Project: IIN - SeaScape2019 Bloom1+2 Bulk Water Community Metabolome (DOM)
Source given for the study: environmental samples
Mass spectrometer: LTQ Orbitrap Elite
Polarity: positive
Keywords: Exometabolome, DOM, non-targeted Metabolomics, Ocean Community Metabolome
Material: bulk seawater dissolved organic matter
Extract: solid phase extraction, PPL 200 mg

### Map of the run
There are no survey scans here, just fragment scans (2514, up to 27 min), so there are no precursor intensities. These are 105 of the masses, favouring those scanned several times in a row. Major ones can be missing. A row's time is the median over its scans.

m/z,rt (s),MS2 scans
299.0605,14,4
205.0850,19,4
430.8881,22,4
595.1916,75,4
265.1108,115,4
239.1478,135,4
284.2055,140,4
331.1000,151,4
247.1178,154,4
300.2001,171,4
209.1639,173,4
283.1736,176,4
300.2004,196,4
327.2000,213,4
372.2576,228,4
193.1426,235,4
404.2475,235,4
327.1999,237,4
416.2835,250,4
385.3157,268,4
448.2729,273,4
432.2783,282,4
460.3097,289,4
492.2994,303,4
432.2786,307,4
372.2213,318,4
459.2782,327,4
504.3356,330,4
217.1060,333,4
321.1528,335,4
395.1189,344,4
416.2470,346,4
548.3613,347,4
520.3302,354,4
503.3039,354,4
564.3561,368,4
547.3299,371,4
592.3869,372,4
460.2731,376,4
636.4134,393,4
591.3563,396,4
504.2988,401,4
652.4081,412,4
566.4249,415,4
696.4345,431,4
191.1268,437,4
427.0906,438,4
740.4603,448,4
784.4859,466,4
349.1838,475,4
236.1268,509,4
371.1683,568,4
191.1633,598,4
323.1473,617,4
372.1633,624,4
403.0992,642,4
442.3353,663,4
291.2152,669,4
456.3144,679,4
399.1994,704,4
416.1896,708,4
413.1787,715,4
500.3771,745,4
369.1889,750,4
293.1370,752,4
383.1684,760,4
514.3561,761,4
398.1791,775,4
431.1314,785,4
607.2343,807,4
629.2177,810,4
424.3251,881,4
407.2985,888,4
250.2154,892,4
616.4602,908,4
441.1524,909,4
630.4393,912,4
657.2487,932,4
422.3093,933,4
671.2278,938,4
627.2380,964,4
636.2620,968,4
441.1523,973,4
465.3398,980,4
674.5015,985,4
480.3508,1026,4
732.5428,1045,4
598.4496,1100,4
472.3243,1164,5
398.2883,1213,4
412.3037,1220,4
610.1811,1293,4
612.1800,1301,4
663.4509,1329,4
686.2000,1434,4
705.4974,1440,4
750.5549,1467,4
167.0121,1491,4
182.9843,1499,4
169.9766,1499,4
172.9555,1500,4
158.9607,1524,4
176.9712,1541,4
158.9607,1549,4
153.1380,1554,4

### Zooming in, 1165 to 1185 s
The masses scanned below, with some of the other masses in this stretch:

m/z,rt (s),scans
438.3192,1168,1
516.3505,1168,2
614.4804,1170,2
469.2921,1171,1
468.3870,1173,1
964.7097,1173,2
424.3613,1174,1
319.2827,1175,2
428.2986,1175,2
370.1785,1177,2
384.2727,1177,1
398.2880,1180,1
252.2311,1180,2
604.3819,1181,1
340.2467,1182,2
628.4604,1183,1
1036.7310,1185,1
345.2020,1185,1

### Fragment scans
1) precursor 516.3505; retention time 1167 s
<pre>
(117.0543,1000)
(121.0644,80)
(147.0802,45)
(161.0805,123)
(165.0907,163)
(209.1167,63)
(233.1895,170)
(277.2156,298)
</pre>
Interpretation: Likely formula C27H46O8 ([M+NH4]+, ion C27H50NO8+).
Peak assignments: 117.0543 C5H9O3+; 121.0644 C8H9O+; 147.0802 C10H11O+; 161.0805 C7H13O4+; 165.0907 C10H13O2+; 209.1167 C12H17O3+; 233.1895 C16H25O+; 277.2156 C18H29O2+
Ranked candidates for C27H46O8 [M+NH4]+: COC(=O)COCCOCCOCCOCCOCCOc1ccc(C(C)(C)CC(C)(C)C)cc1 (in silico): 23%; none of these: 77%

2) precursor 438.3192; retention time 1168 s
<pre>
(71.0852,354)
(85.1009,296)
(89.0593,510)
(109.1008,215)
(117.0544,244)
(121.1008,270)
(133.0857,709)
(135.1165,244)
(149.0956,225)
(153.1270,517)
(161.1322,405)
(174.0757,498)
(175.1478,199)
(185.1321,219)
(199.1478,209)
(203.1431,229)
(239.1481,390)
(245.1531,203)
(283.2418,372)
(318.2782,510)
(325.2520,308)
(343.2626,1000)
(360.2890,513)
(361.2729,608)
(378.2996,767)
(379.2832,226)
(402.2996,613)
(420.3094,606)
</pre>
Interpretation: Ion formula C25H44NO5+; adduct and structure open.
Peak assignments: 71.0852 C5H11+; 85.1009 C6H13+; 109.1008 C8H13+; 117.0544 C5H9O3+; 121.1008 C9H13+; 135.1165 C10H15+; 149.0956 C10H13O+; 153.1270 C10H17O+; 161.1322 C12H17+; 174.0757 C7H12NO4+; 175.1478 C13H19+; 185.1321 C14H17+; 199.1478 C15H19+; 203.1431 C14H19O+; 318.2782 C21H36NO+; 325.2520 C23H33O+; 343.2626 C23H35O2+; 360.2890 C23H38NO2+; 361.2729 C23H37O3+; 378.2996 C23H40NO3+; 379.2832 C23H39O4+; 402.2996 C25H40NO3+; 420.3094 C25H42NO4+

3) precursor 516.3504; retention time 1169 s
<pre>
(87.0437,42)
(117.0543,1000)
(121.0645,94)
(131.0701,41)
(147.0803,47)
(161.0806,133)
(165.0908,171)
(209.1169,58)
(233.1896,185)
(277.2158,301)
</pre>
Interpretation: Likely formula C27H46O8 ([M+NH4]+, ion C27H50NO8+). Class: Benzene and substituted derivatives.
Peak assignments: 87.0437 C4H7O2+; 117.0543 C5H9O3+; 121.0645 C8H9O+; 131.0701 C6H11O3+; 147.0803 C10H11O+; 161.0806 C7H13O4+; 165.0908 C10H13O2+; 209.1169 C12H17O3+; 233.1896 C16H25O+; 277.2158 C18H29O2+
Ranked candidates for C27H46O8 [M+NH4]+: COC(=O)COCCOCCOCCOCCOCCOc1ccc(C(C)(C)CC(C)(C)C)cc1 (in silico): 23%; none of these: 77%

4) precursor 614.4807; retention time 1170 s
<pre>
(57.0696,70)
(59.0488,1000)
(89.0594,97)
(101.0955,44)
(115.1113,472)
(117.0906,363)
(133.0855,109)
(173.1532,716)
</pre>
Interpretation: Likely formula C31H64O10 ([M+NH4]+, ion C31H68NO10+).
Peak assignments: 57.0696 C4H9+; 59.0488 C3H7O+; 89.0594 C4H9O2+; 101.0955 C6H13O+; 115.1113 C7H15O+; 117.0906 C6H13O2+; 133.0855 C6H13O3+; 173.1532 C10H21O2+
Ranked candidates for C31H64O10 [M+NH4]+: CCCCOCC(C)OCC(C)OCC(C)OCC(C)OCC(C)OCC(C)OCC(C)OCC(C)OCC(C)O: 46%; CCCCOC(C)COC(C)COC(C)COC(C)COC(C)COC(C)COC(C)COC(C)COC(C)CO: 9%; none of these: 45%

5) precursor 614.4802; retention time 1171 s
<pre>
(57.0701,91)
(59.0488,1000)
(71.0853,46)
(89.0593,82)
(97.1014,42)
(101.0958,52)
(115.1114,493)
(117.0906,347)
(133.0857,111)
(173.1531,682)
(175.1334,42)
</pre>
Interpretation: Likely formula C31H64O10 ([M+NH4]+, ion C31H68NO10+).
Peak assignments: 57.0701 C4H9+; 59.0488 C3H7O+; 71.0853 C5H11+; 89.0593 C4H9O2+; 97.1014 C7H13+; 101.0958 C6H13O+; 115.1114 C7H15O+; 117.0906 C6H13O2+; 133.0857 C6H13O3+; 173.1531 C10H21O2+
Ranked candidates for C31H64O10 [M+NH4]+: CCCCOCC(C)OCC(C)OCC(C)OCC(C)OCC(C)OCC(C)OCC(C)OCC(C)OCC(C)O: 46%; CCCCOC(C)COC(C)COC(C)COC(C)COC(C)COC(C)COC(C)COC(C)COC(C)CO: 9%; none of these: 45%

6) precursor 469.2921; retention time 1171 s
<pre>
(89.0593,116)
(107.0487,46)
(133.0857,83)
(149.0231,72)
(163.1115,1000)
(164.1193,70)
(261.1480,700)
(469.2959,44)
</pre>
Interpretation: Best ion formula, uncertain: C29H41O5+.
Peak assignments: 107.0487 C7H7O+; 149.0231 C8H5O3+; 163.1115 C11H15O+; 261.1480 C16H21O3+; 469.2959 precursor

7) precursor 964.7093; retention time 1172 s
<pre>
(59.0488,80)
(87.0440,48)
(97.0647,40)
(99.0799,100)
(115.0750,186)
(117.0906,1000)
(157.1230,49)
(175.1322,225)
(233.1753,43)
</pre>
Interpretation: [M+NH4]+ of C48H98O17, probably CC(O)COC(C)COC(C)COC(C)COC(C)COC(C)COC(C)COC(C)COC(C)COC(C)COC(C)COC(C)COC(C)COC(C)COC(C)COC(C)CO.
Peak assignments: 59.0488 C3H7O+; 87.0440 C4H7O2+; 97.0647 C6H9O+; 99.0799 C6H11O+; 115.0750 C6H11O2+; 117.0906 C6H13O2+; 175.1322 C9H19O3+
Ranked candidates for C48H98O17 [M+NH4]+: CC(O)COC(C)COC(C)COC(C)COC(C)COC(C)COC(C)COC(C)COC(C)COC(C)COC(C)COC(C)COC(C)COC(C)COC(C)COC(C)CO: 73%; none of these: 27%

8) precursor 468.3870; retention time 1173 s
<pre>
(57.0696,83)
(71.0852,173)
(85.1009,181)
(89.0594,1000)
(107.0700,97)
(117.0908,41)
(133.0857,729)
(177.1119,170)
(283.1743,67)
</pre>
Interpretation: [M+NH4]+ of C24H50O7; a weak lead is Hexaethylene glycol monododecyl ether, CCCCCCCCCCCCOCCOCCOCCOCCOCCOCCO or something close to it.
Peak assignments: 57.0696 C4H9+; 71.0852 C5H11+; 85.1009 C6H13+; 107.0700 C4H11O3+; 117.0908 C6H13O2+; 283.1743 C12H27O7+

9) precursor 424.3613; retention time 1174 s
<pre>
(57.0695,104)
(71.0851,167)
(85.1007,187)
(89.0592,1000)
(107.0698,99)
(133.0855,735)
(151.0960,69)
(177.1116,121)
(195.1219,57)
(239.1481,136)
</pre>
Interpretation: [M+NH4]+ of C22H46O6; probably Laureth-5, CCCCCCCCCCCCOCCOCCOCCOCCOCCO or a near isomer.
Peak assignments: 57.0695 C4H9+; 71.0851 C5H11+; 85.1007 C6H13+; 107.0698 C4H11O3+; 151.0960 C6H15O4+; 195.1219 C8H19O5+; 239.1481 C10H23O6+

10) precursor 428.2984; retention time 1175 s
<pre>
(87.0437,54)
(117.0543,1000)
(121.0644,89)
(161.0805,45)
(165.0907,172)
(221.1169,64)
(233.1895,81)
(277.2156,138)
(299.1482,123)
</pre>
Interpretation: Ion formula C23H42NO6+; adduct and structure open.
Peak assignments: 87.0437 C4H7O2+; 117.0543 C5H9O3+; 121.0644 C8H9O+; 161.0805 C7H13O4+; 165.0907 C10H13O2+; 221.1169 C13H17O3+; 233.1895 C16H25O+; 277.2156 C18H29O2+; 299.1482 C15H23O6+

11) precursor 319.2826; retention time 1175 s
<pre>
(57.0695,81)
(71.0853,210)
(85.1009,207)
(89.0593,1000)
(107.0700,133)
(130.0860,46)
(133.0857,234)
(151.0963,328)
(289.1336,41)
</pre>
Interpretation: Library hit: Triethylene Glycol Monododecyl Ether; C18H38O4; [M+H]+; CCCCCCCCCCCCOCCOCCOCCO. Chain, branch and double-bond positions are not determined.
Peak assignments: 57.0695 C4H9+; 71.0853 C5H11+; 85.1009 C6H13+; 107.0700 C4H11O3+; 151.0963 C6H15O4+

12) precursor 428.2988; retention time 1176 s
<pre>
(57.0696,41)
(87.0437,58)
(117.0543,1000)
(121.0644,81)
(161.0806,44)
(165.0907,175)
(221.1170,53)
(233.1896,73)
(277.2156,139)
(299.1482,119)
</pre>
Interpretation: Likely formula C23H38O6 ([M+NH4]+, ion C23H42NO6+).
Peak assignments: 57.0696 C4H9+; 87.0437 C4H7O2+; 117.0543 C5H9O3+; 121.0644 C8H9O+; 161.0806 C7H13O4+; 165.0907 C10H13O2+; 221.1170 C13H17O3+; 233.1896 C16H25O+; 277.2156 C18H29O2+; 299.1482 C15H23O6+
Ranked candidates for C23H38O6 [M+NH4]+: COC(=O)COCCOCCOCCOc1ccc(C(C)(C)CC(C)(C)C)cc1 (in silico): 20%; CCCCCCCCc1ccc(OCCOCCOCCOCC(=O)OC)cc1: 4%; none of these: 76%

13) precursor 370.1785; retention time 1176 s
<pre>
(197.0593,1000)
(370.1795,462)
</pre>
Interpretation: Precursor ion composition C25H24NO2+; no structure assigned.
Peak assignments: 197.0593 C13H9O2+; 370.1795 precursor

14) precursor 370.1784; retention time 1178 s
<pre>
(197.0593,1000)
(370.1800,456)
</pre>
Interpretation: The ion is best explained as C25H24NO2+.
Peak assignments: 197.0593 C13H9O2+; 370.1800 precursor

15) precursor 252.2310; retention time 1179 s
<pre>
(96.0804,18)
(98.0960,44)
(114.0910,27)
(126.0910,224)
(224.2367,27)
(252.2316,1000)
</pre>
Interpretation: Ion formula C16H30NO+; adduct and structure open.
Peak assignments: 96.0804 C6H10N+; 98.0960 C6H12N+; 114.0910 C6H12NO+; 126.0910 C7H12NO+; 224.2367 C15H30N+; 252.2316 precursor
Ranked candidates: CCCCCC=CCCCNCCCCCC(=O)O as [M+H-H2O]+ (in silico): 6%; 1-[(E)-dec-1-enyl]azepan-2-one, CCCCCCCCC=CN1CCCCCC1=O as [M+H]+: 5%; none of these: 89%

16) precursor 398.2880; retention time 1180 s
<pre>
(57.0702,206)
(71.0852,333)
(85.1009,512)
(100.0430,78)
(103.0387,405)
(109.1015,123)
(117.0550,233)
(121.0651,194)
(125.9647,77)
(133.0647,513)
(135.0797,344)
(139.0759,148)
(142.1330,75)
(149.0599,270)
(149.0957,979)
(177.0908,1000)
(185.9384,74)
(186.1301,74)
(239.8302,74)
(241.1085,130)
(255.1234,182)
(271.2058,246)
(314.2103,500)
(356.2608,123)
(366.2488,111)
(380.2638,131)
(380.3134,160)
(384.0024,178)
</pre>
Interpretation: Best ion formula, uncertain: C22H40NO5+. This spectrum alone may not be enough to confirm it.
Peak assignments: 57.0702 C4H9+; 71.0852 C5H11+; 85.1009 C6H13+; 103.0387 C4H7O3+; 109.1015 C8H13+; 117.0550 C5H9O3+; 121.0651 C8H9O+; 133.0647 C9H9O+; 135.0797 C9H11O+; 139.0759 C8H11O2+; 149.0599 C9H9O2+; 149.0957 C10H13O+; 177.0908 C11H13O2+; 271.2058 C19H27O+; 314.2103 C20H28NO2+

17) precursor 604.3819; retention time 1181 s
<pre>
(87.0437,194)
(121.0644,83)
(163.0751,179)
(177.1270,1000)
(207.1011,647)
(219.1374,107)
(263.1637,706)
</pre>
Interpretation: [M+NH4]+ of C34H50O8, probably Cc1cc(CCC(=O)OCCOCCOCCOC(=O)CCc2cc(C)c(O)c(C(C)(C)C)c2)cc(C(C)(C)C)c1O.
Peak assignments: 87.0437 C4H7O2+; 121.0644 C8H9O+; 163.0751 C10H11O2+; 177.1270 C12H17O+; 207.1011 C12H15O3+; 219.1374 C14H19O2+; 263.1637 C16H23O3+
Ranked candidates for C34H50O8 [M+NH4]+: Cc1cc(CCC(=O)OCCOCCOCCOC(=O)CCc2cc(C)c(O)c(C(C)(C)C)c2)cc(C(C)(C)C)c1O: 84%; none of these: 16%

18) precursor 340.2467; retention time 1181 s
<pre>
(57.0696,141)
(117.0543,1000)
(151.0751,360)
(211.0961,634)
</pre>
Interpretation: Ion formula C19H34NO4+; adduct and structure open.
Peak assignments: 57.0696 C4H9+; 117.0543 C5H9O3+; 151.0751 C9H11O2+; 211.0961 C11H15O4+

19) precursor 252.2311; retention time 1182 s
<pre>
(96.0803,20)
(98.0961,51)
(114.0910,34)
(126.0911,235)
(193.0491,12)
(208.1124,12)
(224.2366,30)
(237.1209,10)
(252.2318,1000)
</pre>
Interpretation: Ion formula C16H30NO+; adduct and structure open.
Peak assignments: 96.0803 C6H10N+; 98.0961 C6H12N+; 114.0910 C6H12NO+; 126.0911 C7H12NO+; 224.2366 C15H30N+; 252.2318 precursor

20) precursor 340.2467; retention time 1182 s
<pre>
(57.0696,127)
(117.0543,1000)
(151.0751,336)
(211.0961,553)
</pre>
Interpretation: Ion formula C19H34NO4+; adduct and structure open.
Peak assignments: 57.0696 C4H9+; 117.0543 C5H9O3+; 151.0751 C9H11O2+; 211.0961 C11H15O4+

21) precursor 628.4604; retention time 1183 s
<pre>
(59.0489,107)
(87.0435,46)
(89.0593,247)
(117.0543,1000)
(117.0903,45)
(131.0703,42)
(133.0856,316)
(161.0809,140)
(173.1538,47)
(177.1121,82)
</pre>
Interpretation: [M+NH4]+ of C31H62O11; a weak lead is CCCCCCCCCCCCOCCOCCOCCOCCOCCOCCOCCOCCOCC(=O)OC or something close to it.
Peak assignments: 59.0489 C3H7O+; 87.0435 C4H7O2+; 89.0593 C4H9O2+; 117.0543 C5H9O3+; 117.0903 C6H13O2+; 131.0703 C6H11O3+; 133.0856 C6H13O3+; 161.0809 C7H13O4+; 173.1538 C10H21O2+; 177.1121 C8H17O4+

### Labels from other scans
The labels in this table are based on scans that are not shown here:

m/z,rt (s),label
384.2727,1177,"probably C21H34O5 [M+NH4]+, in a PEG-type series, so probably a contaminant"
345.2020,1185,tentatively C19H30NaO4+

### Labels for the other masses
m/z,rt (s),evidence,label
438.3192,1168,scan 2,C25H44NO5+
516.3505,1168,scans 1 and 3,"probably C27H46O8 [M+NH4]+, in a PEG-type series, so probably a contaminant"
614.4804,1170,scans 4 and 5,probably C31H64O10 [M+NH4]+
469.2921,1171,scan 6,tentatively C29H41O5+
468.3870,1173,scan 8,"tentatively Hexaethylene glycol monododecyl ether or an isomer, C24H50O7 [M+NH4]+, usually a lab contaminant"
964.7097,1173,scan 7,"likely CC(O)COC(C)COC(C)COC(C)COC(C)COC(C)COC(C)COC(C)COC(C)COC(C)COC(C)COC(C)COC(C)COC(C)COC(C)COC(C)CO, C48H98O17 [M+NH4]+, usually a lab contaminant"
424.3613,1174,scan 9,"likely Laureth-5 or an isomer, C22H46O6 [M+NH4]+, usually a lab contaminant"
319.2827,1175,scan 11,"putatively Triethylene Glycol Monododecyl Ether or an isomer, C18H38O4 [M+H]+, usually a lab contaminant"
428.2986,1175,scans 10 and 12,"probably C23H38O6 [M+NH4]+, in a PEG-type series, so probably a contaminant"
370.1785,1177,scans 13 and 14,C25H24NO2+
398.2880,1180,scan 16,"tentatively C22H40NO5+, in a PEG-type series, so probably a contaminant"
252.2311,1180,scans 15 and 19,C16H30NO+
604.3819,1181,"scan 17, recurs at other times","likely Cc1cc(CCC(=O)OCCOCCOCCOC(=O)CCc2cc(C)c(O)c(C(C)(C)C)c2)cc(C(C)(C)C)c1O, C34H50O8 [M+NH4]+, usually a lab contaminant (perhaps background, or a peak's tail)"
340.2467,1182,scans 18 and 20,"C19H34NO4+, in a PEG-type series, so probably a contaminant"
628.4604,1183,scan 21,"tentatively CCCCCCCCCCCCOCCOCCOCCOCCOCCOCCOCCOCCOCC(=O)OC or an isomer, C31H62O11 [M+NH4]+, usually a lab contaminant"
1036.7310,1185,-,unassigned